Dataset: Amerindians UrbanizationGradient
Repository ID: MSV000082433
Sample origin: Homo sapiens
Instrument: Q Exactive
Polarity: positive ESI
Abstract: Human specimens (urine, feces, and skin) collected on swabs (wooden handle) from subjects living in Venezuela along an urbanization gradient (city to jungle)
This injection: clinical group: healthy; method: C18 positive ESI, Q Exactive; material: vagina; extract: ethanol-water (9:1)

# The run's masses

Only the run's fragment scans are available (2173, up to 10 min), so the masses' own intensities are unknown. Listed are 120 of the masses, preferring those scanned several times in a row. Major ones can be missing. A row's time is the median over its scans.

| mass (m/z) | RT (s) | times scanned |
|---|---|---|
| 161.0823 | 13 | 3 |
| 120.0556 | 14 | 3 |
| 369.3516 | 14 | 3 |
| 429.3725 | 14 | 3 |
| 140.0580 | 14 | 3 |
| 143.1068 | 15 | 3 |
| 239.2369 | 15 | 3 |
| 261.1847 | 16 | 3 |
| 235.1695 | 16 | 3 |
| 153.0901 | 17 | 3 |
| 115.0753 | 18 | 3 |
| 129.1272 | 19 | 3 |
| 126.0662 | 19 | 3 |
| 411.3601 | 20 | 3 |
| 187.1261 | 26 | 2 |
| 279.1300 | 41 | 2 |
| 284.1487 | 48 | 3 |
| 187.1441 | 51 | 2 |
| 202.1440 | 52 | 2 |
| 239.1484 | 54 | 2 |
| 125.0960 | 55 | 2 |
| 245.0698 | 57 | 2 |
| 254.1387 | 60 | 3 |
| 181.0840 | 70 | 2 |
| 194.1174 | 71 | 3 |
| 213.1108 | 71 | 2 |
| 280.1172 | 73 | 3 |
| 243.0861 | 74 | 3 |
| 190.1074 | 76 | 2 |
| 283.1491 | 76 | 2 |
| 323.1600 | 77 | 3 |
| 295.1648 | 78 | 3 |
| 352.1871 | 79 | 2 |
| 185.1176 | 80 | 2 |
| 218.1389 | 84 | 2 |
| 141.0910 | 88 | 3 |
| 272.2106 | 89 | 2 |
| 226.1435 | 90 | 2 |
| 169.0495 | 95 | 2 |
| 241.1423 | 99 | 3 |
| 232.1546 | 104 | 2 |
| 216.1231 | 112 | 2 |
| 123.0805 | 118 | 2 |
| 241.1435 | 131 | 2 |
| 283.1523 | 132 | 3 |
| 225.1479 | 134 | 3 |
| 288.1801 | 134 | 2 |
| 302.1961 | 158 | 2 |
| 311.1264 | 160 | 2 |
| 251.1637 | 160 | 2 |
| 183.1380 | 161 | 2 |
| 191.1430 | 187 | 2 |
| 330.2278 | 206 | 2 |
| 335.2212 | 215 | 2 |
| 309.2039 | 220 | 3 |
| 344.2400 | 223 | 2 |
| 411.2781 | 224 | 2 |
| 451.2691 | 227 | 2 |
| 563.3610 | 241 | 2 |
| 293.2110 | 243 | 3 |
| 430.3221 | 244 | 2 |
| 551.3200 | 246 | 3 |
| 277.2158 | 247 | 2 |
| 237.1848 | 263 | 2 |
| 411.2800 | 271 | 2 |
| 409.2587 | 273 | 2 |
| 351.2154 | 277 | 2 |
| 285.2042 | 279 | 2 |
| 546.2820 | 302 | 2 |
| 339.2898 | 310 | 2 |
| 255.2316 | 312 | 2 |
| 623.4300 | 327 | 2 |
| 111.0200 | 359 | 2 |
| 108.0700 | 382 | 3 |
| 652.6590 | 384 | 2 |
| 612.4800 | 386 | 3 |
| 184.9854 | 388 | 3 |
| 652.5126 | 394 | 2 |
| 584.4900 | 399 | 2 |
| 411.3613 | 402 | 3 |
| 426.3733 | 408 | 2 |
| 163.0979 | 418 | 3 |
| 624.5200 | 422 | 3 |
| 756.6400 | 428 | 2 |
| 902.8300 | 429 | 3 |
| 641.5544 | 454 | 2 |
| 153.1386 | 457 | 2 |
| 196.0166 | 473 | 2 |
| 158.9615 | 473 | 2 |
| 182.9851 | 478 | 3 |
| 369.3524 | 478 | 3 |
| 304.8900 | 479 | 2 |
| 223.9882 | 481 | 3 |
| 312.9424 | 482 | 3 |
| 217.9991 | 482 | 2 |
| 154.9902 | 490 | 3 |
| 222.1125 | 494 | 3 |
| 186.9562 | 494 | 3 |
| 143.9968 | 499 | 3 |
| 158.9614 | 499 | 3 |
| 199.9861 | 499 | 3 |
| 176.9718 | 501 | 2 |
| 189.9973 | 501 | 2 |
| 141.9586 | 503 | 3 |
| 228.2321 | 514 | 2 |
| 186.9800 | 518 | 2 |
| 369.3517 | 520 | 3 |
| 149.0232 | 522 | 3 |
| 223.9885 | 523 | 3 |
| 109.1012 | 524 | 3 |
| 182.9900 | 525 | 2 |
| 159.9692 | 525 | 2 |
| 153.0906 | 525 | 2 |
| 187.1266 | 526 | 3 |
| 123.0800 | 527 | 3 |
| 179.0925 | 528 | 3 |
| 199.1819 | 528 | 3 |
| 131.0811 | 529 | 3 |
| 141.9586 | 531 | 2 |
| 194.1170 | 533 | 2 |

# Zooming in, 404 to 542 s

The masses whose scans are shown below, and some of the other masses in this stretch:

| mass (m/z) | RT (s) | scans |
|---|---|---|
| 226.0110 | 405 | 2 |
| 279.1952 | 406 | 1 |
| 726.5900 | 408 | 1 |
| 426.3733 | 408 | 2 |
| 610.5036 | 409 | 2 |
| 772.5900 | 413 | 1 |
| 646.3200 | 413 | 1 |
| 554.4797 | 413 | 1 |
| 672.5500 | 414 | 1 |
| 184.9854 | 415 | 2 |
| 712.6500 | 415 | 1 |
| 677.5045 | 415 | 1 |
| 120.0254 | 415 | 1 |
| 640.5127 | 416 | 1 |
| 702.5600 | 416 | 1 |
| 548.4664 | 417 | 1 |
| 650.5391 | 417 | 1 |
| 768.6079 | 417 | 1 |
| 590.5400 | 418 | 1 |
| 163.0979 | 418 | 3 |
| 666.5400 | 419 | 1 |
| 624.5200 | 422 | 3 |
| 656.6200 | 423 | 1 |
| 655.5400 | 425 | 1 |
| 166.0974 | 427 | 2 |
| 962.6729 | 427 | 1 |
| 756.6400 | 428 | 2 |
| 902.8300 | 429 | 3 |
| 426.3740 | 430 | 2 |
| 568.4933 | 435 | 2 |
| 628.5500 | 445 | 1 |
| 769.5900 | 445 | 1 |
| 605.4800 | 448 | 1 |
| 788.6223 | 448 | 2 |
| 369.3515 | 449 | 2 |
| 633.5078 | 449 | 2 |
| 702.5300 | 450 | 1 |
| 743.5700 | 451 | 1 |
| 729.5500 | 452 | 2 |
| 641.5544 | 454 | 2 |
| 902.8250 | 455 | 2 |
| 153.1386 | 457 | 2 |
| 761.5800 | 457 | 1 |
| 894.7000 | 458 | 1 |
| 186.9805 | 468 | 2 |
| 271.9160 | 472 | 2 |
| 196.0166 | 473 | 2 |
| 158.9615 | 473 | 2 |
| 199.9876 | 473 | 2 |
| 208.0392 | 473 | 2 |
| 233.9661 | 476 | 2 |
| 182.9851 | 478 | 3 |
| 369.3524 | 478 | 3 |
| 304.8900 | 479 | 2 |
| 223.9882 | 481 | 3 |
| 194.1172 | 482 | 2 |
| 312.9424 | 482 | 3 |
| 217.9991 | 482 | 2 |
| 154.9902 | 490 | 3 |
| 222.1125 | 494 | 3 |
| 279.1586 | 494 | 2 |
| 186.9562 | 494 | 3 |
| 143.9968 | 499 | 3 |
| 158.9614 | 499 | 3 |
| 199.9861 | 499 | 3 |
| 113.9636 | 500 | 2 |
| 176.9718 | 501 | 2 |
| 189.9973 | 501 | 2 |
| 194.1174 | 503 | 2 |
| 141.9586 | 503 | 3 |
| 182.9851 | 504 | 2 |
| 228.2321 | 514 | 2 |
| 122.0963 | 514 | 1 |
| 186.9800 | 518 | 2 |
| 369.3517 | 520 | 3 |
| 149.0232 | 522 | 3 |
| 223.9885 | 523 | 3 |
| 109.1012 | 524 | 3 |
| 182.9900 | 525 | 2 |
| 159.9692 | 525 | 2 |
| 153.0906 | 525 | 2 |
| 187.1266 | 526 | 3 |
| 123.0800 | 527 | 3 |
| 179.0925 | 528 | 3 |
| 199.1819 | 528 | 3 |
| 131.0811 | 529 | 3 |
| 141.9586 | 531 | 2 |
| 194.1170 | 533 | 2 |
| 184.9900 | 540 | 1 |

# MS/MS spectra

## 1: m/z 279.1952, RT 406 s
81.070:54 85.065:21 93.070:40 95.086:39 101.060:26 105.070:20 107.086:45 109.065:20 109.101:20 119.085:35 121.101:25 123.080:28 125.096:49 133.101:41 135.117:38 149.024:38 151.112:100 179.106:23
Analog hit: FA 18:4 | [M+H]+ | delta +1.9793 | +O -CH2. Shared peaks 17, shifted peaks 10. Ion C17H27O3+, neutral C17H26O3. Treat the relationship as a lead only.
Peak assignments: m/z 179.106 C11H15O2+ | m/z 151.112 C10H15O+ | m/z 135.117 C10H15+ | m/z 123.080 C8H11O+ | m/z 119.085 C9H11+ | m/z 109.101 C8H13+ | m/z 109.065 C7H9O+ | m/z 107.086 C8H11+ | m/z 105.070 C8H9+ | m/z 101.060 C5H9O2+ | m/z 95.086 C7H11+ | m/z 93.070 C7H9+ | m/z 85.065 C5H9O+ | m/z 81.070 C6H9+

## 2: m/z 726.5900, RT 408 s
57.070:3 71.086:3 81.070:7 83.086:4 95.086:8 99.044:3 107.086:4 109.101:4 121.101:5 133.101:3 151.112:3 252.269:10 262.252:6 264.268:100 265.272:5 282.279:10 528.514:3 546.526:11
hexosylceramide; HexCer 18:1;O2/18:1; C42H79NO8; [M+H]+.
Peak assignments: m/z 546.526 C36H68NO2+ | m/z 282.279 C18H36NO+ | m/z 264.268 C18H34N+ | m/z 262.252 C18H32N+ | m/z 252.269 C17H34N+ | m/z 109.101 C8H13+ | m/z 95.086 C7H11+ | m/z 81.070 C6H9+

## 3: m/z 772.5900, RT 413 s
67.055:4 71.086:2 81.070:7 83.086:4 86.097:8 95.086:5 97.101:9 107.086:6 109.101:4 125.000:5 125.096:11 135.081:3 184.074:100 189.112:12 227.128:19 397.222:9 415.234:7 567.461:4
Fragments with one fitting formula: 107.086 C8H11+, 97.101 C7H13+, 95.086 C7H11+, 86.097 C5H12N+, 81.070 C6H9+.

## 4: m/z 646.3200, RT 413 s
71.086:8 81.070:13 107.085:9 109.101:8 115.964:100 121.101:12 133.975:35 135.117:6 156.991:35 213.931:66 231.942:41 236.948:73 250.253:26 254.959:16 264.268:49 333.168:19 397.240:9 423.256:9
Fragments with one fitting formula: 135.117 C10H15+, 109.101 C8H13+, 107.085 C8H11+, 81.070 C6H9+, 71.086 C5H11+.

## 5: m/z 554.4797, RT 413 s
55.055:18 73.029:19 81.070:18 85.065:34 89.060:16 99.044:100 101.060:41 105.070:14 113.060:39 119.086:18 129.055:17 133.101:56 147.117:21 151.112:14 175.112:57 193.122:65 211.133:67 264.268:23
Ion C33H64NO5+, likely [M+H]+ of C33H63NO5; structure open. A better scan would help confirm this.
Candidates for C33H63NO5 [M+H]+, with the chance of each: 0.11 Topostin B-553, CCCCCCCCCCCCCC(CC(=O)NCC(=O)O)OC(=O)CCCCCCCCCCCC(C)C | 0.09 CC(C)CCCCCCCCCCCC(=O)OC(CCCCCCCCCCC(C)C)CC(=O)NCC(=O)O | 0.80 other
Peak assignments: m/z 264.268 C18H34N+ | m/z 211.133 C12H19O3+ | m/z 193.122 C12H17O2+ | m/z 175.112 C12H15O+ | m/z 151.112 C10H15O+ | m/z 147.117 C11H15+ | m/z 129.055 C6H9O3+ | m/z 119.086 C9H11+ | m/z 113.060 C6H9O2+ | m/z 105.070 C8H9+ | m/z 101.060 C5H9O2+ | m/z 99.044 C5H7O2+ | m/z 85.065 C5H9O+ | m/z 81.070 C6H9+ | m/z 73.029 C3H5O2+ | m/z 55.055 C4H7+

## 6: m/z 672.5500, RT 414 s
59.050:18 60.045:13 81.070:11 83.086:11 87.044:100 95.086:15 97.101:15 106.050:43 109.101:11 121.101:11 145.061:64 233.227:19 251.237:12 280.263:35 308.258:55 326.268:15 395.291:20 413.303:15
Tentatively CC(C)CCCCCCCCCCCC(=O)OC(CCCCCCCCCCCC(C)C)CC(=O)NCC(=O)NC(CO)C(=O)O or a related isomer (C37H70N2O7, [M+NH4]+).
Candidates for C37H70N2O7 [M+NH4]+, with the chance of each: 0.20 CC(C)CCCCCCCCCCCC(=O)OC(CCCCCCCCCCCC(C)C)CC(=O)NCC(=O)NC(CO)C(=O)O | 0.80 other
Peak assignments: m/z 413.303 C22H41N2O5+ | m/z 326.268 C19H36NO3+ | m/z 308.258 C19H34NO2+ | m/z 280.263 C18H34NO+ | m/z 251.237 C17H31O+ | m/z 233.227 C17H29+ | m/z 145.061 C5H9N2O3+ | m/z 109.101 C8H13+ | m/z 106.050 C3H8NO3+ | m/z 97.101 C7H13+ | m/z 95.086 C7H11+ | m/z 87.044 C4H7O2+ | m/z 83.086 C6H11+ | m/z 81.070 C6H9+ | m/z 60.045 C2H6NO+ | m/z 59.050 C3H7O+

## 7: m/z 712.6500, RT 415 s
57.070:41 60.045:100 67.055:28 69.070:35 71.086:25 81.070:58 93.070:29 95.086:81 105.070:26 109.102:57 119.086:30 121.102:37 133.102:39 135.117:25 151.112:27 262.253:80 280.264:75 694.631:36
Fragments with one fitting formula: 135.117 C10H15+, 119.086 C9H11+, 109.102 C8H13+, 105.070 C8H9+, 95.086 C7H11+, 93.070 C7H9+, 81.070 C6H9+, 71.086 C5H11+, 69.070 C5H9+, 67.055 C5H7+, 60.045 C2H6NO+, 57.070 C4H9+.

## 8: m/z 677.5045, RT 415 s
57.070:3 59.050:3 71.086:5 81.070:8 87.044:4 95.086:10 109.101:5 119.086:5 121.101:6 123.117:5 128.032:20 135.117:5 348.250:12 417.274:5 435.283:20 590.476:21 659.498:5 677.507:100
Comes out with scan 6, and together they fit one molecule, C37H70N2O7, as [M+NH4]+ there and [M+Na]+ here. Tentatively CC(C)CCCCCCCCCCCC(=O)OC(CCCCCCCCCCCC(C)C)CC(=O)NCC(=O)NC(CO)C(=O)O or a related isomer (C37H70N2O7, [M+Na]+).
Candidates for C37H70N2O7 [M+Na]+, with the chance of each: 0.34 CC(C)CCCCCCCCCCCC(=O)OC(CCCCCCCCCCCC(C)C)CC(=O)NCC(=O)NC(CO)C(=O)O | 0.08 NAGlySer 15:0/17:0, CCCCCCCCCCCCCCC(=O)OC(CCCCCCCC)CCCCCCCC(=O)NCC(=O)NC(CO)C(=O)O | 0.04 CCCC(C)CCCCCCCCCC(CC(=O)NCC(=O)NC(CO)C(=O)O)OC(=O)CCCCCCCCCCCC(C)C | 0.54 other
Peak assignments: m/z 677.507 C37H70N2NaO7+ precursor | m/z 659.498 C37H68N2NaO6+ loss of H2O | m/z 435.283 C22H40N2NaO5+ | m/z 417.274 C22H38N2NaO4+ | m/z 348.250 C19H35NNaO3+ | m/z 135.117 C10H15+ | m/z 128.032 C3H7NNaO3+ | m/z 123.117 C9H15+ | m/z 119.086 C9H11+ | m/z 109.101 C8H13+ | m/z 95.086 C7H11+ | m/z 87.044 C4H7O2+ | m/z 81.070 C6H9+ | m/z 71.086 C5H11+ | m/z 59.050 C3H7O+ | m/z 57.070 C4H9+

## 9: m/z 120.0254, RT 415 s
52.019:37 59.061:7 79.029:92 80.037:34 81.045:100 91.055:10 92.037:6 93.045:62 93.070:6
Unknown.

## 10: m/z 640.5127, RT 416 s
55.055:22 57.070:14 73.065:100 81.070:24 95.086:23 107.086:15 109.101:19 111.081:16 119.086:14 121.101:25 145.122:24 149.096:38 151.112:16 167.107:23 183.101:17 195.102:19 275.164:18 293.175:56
Ion C37H70NO7+, likely [M+NH4]+ of C37H66O7; structure open. This ion alone may not settle the call.
Peak assignments: m/z 293.175 C17H25O4+ | m/z 275.164 C17H23O3+ | m/z 195.102 C11H15O3+ | m/z 183.101 C10H15O3+ | m/z 167.107 C10H15O2+ | m/z 151.112 C10H15O+ | m/z 149.096 C10H13O+ | m/z 145.122 C8H17O2+ | m/z 119.086 C9H11+ | m/z 111.081 C7H11O+ | m/z 109.101 C8H13+ | m/z 107.086 C8H11+ | m/z 95.086 C7H11+ | m/z 81.070 C6H9+ | m/z 73.065 C4H9O+ | m/z 57.070 C4H9+ | m/z 55.055 C4H7+

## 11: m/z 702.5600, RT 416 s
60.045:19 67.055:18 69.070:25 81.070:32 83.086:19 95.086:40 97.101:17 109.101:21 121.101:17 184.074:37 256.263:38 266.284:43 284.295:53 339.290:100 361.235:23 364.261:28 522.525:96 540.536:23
Fragments with one fitting formula: 109.101 C8H13+, 97.101 C7H13+, 95.086 C7H11+, 83.086 C6H11+, 81.070 C6H9+, 69.070 C5H9+, 67.055 C5H7+, 60.045 C2H6NO+.

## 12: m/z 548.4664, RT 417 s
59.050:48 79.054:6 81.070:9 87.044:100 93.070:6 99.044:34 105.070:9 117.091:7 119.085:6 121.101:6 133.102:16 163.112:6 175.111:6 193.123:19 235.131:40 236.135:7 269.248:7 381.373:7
Fragments with one fitting formula: 119.085 C9H11+, 105.070 C8H9+, 93.070 C7H9+, 87.044 C4H7O2+, 81.070 C6H9+, 79.054 C6H7+, 59.050 C3H7O+.

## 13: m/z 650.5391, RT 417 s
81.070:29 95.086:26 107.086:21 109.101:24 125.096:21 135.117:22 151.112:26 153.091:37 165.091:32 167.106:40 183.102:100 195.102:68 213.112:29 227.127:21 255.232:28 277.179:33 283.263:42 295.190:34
Fragments with one fitting formula: 151.112 C10H15O+, 135.117 C10H15+, 109.101 C8H13+, 107.086 C8H11+, 95.086 C7H11+, 81.070 C6H9+. Ranked ion formulas (unconfirmed): C39H72NO6+ 0.21.

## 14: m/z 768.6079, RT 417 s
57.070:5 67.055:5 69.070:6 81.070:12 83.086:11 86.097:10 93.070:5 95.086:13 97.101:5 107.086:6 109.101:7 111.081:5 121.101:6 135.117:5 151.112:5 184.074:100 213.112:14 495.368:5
Fragments with one fitting formula: 135.117 C10H15+, 109.101 C8H13+, 107.086 C8H11+, 95.086 C7H11+, 93.070 C7H9+, 86.097 C5H12N+, 83.086 C6H11+, 81.070 C6H9+, 69.070 C5H9+, 67.055 C5H7+.

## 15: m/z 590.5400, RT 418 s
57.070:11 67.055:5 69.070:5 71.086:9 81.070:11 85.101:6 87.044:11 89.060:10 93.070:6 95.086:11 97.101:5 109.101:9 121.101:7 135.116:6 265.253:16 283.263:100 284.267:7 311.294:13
Fragments with one fitting formula: 135.116 C10H15+, 109.101 C8H13+, 95.086 C7H11+, 93.070 C7H9+, 89.060 C4H9O2+, 87.044 C4H7O2+, 85.101 C6H13+, 81.070 C6H9+, 71.086 C5H11+, 69.070 C5H9+, 67.055 C5H7+, 57.070 C4H9+.

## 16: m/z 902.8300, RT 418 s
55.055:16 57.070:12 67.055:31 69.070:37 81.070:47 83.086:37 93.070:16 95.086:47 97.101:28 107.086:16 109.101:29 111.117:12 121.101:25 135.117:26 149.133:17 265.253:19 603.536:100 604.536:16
Fragments with one fitting formula: 149.133 C11H17+, 135.117 C10H15+, 111.117 C8H15+, 109.101 C8H13+, 107.086 C8H11+, 97.101 C7H13+, 95.086 C7H11+, 93.070 C7H9+, 83.086 C6H11+, 81.070 C6H9+, 69.070 C5H9+, 67.055 C5H7+, 57.070 C4H9+, 55.055 C4H7+.

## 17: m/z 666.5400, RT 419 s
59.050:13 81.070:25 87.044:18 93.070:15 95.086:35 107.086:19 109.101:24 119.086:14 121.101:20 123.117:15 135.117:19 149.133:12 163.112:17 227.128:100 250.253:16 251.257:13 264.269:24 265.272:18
Fragments with one fitting formula: 149.133 C11H17+, 135.117 C10H15+, 123.117 C9H15+, 119.086 C9H11+, 109.101 C8H13+, 107.086 C8H11+, 95.086 C7H11+, 93.070 C7H9+, 87.044 C4H7O2+, 81.070 C6H9+, 59.050 C3H7O+.

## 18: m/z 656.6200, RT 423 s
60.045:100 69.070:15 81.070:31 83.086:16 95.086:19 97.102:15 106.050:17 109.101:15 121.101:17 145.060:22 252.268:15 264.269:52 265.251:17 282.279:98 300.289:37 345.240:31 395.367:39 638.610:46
Composition C40H82NO5+; not identified further.
Peak assignments: m/z 638.610 C40H80NO4+ loss of H2O | m/z 300.289 C18H38NO2+ | m/z 282.279 C18H36NO+ | m/z 264.269 C18H34N+ | m/z 252.268 C17H34N+ | m/z 109.101 C8H13+ | m/z 106.050 C3H8NO3+ | m/z 97.102 C7H13+ | m/z 95.086 C7H11+ | m/z 83.086 C6H11+ | m/z 81.070 C6H9+ | m/z 69.070 C5H9+ | m/z 60.045 C2H6NO+

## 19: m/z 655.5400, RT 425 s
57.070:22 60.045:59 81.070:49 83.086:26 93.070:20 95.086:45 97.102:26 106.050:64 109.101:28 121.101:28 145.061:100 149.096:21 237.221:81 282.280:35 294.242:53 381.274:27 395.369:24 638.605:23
Fragments with one fitting formula: 145.061 C5H9N2O3+, 109.101 C8H13+, 106.050 C3H8NO3+, 97.102 C7H13+, 95.086 C7H11+, 93.070 C7H9+, 83.086 C6H11+, 81.070 C6H9+, 60.045 C2H6NO+, 57.070 C4H9+. Ranked ion formulas (unconfirmed): C41H71N2O4+ 0.09.

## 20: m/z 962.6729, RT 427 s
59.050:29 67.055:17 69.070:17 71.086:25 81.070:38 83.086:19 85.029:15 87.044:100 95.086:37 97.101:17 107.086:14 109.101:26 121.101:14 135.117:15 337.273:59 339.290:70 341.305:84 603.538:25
Fragments are those of a digalactosyldiacylglycerol. Mass fits DGDG 36:2, C51H92O15, as [M+NH4]+. Only the total of carbons and double bonds is known.
Peak assignments: m/z 603.538 C39H71O4+ | m/z 341.305 C21H41O3+ | m/z 339.290 C21H39O3+ | m/z 337.273 C21H37O3+ | m/z 135.117 C10H15+ | m/z 109.101 C8H13+ | m/z 107.086 C8H11+ | m/z 97.101 C7H13+ | m/z 95.086 C7H11+ | m/z 87.044 C4H7O2+ | m/z 85.029 C4H5O2+ | m/z 83.086 C6H11+ | m/z 81.070 C6H9+ | m/z 71.086 C5H11+ | m/z 69.070 C5H9+ | m/z 67.055 C5H7+ | m/z 59.050 C3H7O+

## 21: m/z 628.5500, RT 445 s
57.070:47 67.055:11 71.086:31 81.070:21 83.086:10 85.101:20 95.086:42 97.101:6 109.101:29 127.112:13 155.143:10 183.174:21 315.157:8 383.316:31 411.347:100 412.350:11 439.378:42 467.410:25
Lipid: TG 34:0 (C37H70O6, [M+NH4]+). Sum composition; the individual chains are not resolved.
Peak assignments: m/z 467.410 C29H55O4+ | m/z 439.378 C27H51O4+ | m/z 411.347 C25H47O4+ | m/z 383.316 C23H43O4+ | m/z 183.174 C12H23O+ | m/z 155.143 C10H19O+ | m/z 127.112 C8H15O+ | m/z 109.101 C8H13+ | m/z 97.101 C7H13+ | m/z 95.086 C7H11+ | m/z 85.101 C6H13+ | m/z 83.086 C6H11+ | m/z 81.070 C6H9+ | m/z 71.086 C5H11+ | m/z 67.055 C5H7+ | m/z 57.070 C4H9+

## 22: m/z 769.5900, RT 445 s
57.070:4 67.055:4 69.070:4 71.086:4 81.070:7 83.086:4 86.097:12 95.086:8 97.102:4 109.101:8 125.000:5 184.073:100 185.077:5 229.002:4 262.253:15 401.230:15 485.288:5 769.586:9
Fragments with one fitting formula: 109.101 C8H13+, 95.086 C7H11+, 86.097 C5H12N+, 81.070 C6H9+.

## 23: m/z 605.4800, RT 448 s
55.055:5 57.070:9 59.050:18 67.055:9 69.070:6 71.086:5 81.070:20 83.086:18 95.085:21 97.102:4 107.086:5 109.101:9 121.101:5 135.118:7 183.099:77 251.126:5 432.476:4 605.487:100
Fragments with one fitting formula: 135.118 C10H15+, 109.101 C8H13+, 107.086 C8H11+, 97.102 C7H13+, 95.085 C7H11+, 83.086 C6H11+, 81.070 C6H9+, 71.086 C5H11+, 69.070 C5H9+, 67.055 C5H7+, 59.050 C3H7O+, 57.070 C4H9+, 55.055 C4H7+.

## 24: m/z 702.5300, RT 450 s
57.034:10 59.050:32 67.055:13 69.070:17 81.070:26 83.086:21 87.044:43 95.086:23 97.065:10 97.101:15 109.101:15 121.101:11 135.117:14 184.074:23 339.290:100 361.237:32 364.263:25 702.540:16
Ranked ion formulas (unconfirmed): C42H72NO7+ 0.56. The first would be C42H71NO7 as [M+H]+. Under C42H72NO7+: fragment formulas: 364.263 C25H34NO+, 361.237 C22H33O4+, 339.290 C21H39O3+, 135.117 C10H15+, 109.101 C8H13+, 97.101 C7H13+, 97.065 C6H9O+, 95.086 C7H11+, 87.044 C4H7O2+, 83.086 C6H11+, 81.070 C6H9+, 69.070 C5H9+, 67.055 C5H7+, 59.050 C3H7O+, 57.034 C3H5O+.

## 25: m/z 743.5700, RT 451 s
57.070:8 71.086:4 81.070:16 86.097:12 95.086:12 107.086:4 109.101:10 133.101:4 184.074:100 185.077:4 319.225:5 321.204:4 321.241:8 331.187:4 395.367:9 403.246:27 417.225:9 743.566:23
Ion formula probably C41H80N2O7P+. This ion alone may not settle the call.
Peak assignments: m/z 743.566 C41H80N2O7P+ precursor | m/z 395.367 C29H47+ | m/z 321.241 C20H33O3+ | m/z 319.225 C20H31O3+ | m/z 184.074 C5H15NO4P+ | m/z 109.101 C8H13+ | m/z 95.086 C7H11+ | m/z 86.097 C5H12N+ | m/z 81.070 C6H9+ | m/z 71.086 C5H11+ | m/z 57.070 C4H9+

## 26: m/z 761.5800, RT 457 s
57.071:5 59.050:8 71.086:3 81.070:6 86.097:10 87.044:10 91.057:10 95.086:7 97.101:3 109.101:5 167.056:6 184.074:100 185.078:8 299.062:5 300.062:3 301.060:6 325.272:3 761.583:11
Composition C41H82N2O8P+; not identified further.
Peak assignments: m/z 761.583 C41H82N2O8P+ precursor | m/z 184.074 C5H15NO4P+ | m/z 109.101 C8H13+ | m/z 95.086 C7H11+ | m/z 87.044 C4H7O2+ | m/z 86.097 C5H12N+ | m/z 81.070 C6H9+ | m/z 59.050 C3H7O+ | m/z 57.071 C4H9+

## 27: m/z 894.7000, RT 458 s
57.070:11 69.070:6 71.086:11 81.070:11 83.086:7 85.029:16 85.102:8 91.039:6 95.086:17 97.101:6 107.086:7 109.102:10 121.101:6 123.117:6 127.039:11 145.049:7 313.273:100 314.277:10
Likely the lipid HexCer 44:1;O4 (C50H97NO10, [M+Na]+). This ion alone may not settle the call.
Peak assignments: m/z 313.273 C19H37O3+ | m/z 145.049 C6H9O4+ | m/z 127.039 C6H7O3+ | m/z 123.117 C9H15+ | m/z 109.102 C8H13+ | m/z 107.086 C8H11+ | m/z 97.101 C7H13+ | m/z 95.086 C7H11+ | m/z 91.039 C3H7O3+ | m/z 85.102 C6H13+ | m/z 85.029 C4H5O2+ | m/z 83.086 C6H11+ | m/z 81.070 C6H9+ | m/z 71.086 C5H11+ | m/z 69.070 C5H9+ | m/z 57.070 C4H9+

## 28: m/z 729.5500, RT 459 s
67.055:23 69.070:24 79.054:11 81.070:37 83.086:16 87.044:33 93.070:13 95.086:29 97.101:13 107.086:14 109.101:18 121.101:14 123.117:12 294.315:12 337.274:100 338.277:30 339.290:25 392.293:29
Fragments with one fitting formula: 123.117 C9H15+, 109.101 C8H13+, 107.086 C8H11+, 97.101 C7H13+, 95.086 C7H11+, 93.070 C7H9+, 87.044 C4H7O2+, 83.086 C6H11+, 81.070 C6H9+, 79.054 C6H7+, 69.070 C5H9+, 67.055 C5H7+.

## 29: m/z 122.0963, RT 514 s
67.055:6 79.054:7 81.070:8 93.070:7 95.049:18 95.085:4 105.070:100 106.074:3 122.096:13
Composition C8H12N+; not identified further. Likely class: Benzene and substituted derivatives.
Peak assignments: m/z 122.096 C8H12N+ precursor | m/z 105.070 C8H9+ loss of NH3 | m/z 95.085 C7H11+ loss of HCN | m/z 93.070 C7H9+ loss of CH3N | m/z 81.070 C6H9+ loss of C2H3N | m/z 79.054 C6H7+ loss of C2H5N | m/z 67.055 C5H7+ loss of C3H5N

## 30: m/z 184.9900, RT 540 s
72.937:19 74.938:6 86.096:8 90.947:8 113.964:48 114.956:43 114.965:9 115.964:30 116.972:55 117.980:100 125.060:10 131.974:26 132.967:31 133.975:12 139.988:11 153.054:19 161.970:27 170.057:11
Reads as inorganic or metal-containing ion.

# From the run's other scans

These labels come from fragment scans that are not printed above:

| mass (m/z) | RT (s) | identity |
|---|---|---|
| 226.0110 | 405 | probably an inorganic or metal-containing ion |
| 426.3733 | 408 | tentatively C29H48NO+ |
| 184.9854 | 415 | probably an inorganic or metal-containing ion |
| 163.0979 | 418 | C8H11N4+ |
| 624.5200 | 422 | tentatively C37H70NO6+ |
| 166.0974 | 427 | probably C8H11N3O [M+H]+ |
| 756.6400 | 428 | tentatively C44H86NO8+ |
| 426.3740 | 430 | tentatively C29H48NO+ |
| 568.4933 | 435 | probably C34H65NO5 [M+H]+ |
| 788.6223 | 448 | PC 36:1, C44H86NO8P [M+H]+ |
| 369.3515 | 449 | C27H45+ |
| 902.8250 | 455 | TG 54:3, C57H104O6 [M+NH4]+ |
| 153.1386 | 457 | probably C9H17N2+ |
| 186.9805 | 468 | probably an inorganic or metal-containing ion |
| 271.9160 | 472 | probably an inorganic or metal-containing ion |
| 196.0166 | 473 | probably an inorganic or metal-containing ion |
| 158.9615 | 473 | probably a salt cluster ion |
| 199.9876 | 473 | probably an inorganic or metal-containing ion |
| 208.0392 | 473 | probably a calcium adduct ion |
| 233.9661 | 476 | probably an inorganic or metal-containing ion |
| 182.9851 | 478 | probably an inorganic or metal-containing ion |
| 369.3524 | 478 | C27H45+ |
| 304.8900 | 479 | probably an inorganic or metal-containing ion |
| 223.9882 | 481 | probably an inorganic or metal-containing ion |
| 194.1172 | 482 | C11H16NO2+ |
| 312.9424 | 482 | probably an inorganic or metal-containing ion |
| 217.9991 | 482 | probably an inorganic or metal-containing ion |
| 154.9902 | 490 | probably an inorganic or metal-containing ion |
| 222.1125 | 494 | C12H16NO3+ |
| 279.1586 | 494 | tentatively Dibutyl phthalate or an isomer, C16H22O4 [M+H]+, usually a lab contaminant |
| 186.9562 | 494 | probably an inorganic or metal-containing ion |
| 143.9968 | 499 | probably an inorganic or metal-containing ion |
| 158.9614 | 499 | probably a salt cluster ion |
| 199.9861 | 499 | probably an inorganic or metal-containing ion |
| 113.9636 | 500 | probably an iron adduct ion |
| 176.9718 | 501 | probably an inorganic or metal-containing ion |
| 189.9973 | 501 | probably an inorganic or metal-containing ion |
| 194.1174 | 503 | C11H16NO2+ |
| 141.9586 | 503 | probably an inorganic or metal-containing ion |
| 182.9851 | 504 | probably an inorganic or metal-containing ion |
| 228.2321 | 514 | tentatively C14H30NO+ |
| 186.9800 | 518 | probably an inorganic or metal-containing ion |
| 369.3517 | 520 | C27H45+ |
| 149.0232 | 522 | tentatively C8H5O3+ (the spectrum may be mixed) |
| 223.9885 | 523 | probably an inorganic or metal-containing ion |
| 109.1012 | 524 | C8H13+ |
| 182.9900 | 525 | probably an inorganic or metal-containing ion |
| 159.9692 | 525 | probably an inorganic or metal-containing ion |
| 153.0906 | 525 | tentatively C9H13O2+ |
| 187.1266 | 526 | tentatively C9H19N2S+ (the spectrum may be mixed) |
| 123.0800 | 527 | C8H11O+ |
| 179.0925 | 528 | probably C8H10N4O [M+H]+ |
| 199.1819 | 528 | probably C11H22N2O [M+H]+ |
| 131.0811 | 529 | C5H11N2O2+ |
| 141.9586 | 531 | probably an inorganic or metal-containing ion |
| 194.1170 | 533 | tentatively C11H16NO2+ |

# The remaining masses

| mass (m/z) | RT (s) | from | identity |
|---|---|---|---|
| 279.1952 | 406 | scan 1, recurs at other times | probably C17H26O3 [M+H]+ (perhaps background, or a peak's tail) |
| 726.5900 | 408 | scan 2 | HexCer 18:1;O2/18:1, C42H79NO8 [M+H]+ |
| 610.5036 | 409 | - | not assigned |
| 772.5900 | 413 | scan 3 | not assigned |
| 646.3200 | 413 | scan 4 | not assigned |
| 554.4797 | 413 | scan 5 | probably C33H63NO5 [M+H]+ |
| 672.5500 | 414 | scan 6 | tentatively CC(C)CCCCCCCCCCCC(=O)OC(CCCCCCCCCCCC(C)C)CC(=O)NCC(=O)NC(CO)C(=O)O or an isomer, C37H70N2O7 [M+NH4]+ |
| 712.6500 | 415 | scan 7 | not assigned |
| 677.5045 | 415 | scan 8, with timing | probably [M+Na]+ of the molecule that gives 672.5500 (C37H70N2O7) |
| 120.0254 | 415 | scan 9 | not assigned |
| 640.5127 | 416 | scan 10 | probably C37H66O7 [M+NH4]+ |
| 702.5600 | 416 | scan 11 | not assigned |
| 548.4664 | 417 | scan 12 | not assigned |
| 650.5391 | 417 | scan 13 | not assigned |
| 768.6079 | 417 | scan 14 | not assigned |
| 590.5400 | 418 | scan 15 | not assigned |
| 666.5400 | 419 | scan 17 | not assigned |
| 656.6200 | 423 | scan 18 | C40H82NO5+ |
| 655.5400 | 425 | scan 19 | not assigned |
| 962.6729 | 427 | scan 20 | DGDG 36:2, C51H92O15 [M+NH4]+ |
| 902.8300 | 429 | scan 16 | not assigned |
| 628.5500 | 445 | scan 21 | TG 34:0, C37H70O6 [M+NH4]+ |
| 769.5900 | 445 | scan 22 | not assigned |
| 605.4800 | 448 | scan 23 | not assigned |
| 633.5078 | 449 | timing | probably [M+Na]+ of the molecule that gives 628.5500 (TG 34:0) |
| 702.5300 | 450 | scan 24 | not assigned |
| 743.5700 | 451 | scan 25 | tentatively C41H80N2O7P+ |
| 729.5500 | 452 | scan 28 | not assigned |
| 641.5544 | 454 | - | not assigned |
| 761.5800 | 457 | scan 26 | C41H82N2O8P+ |
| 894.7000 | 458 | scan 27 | likely HexCer 44:1;O4, C50H97NO10 [M+Na]+ |
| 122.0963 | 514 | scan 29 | C8H12N+ |
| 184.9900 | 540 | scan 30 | probably an inorganic or metal-containing ion |

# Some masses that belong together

- At 414 s, 2 masses probably come from one molecule, tentatively CC(C)CCCCCCCCCCCC(=O)OC(CCCCCCCCCCCC(C)C)CC(=O)NCC(=O)NC(CO)C(=O)O or an isomer (C37H70N2O7): 672.5500 [M+NH4]+ and 677.5045 [M+Na]+.
- At 445 s, 2 masses probably come from one molecule, TG 34:0 (C37H70O6): 628.5500 [M+NH4]+ and 633.5078 [M+Na]+.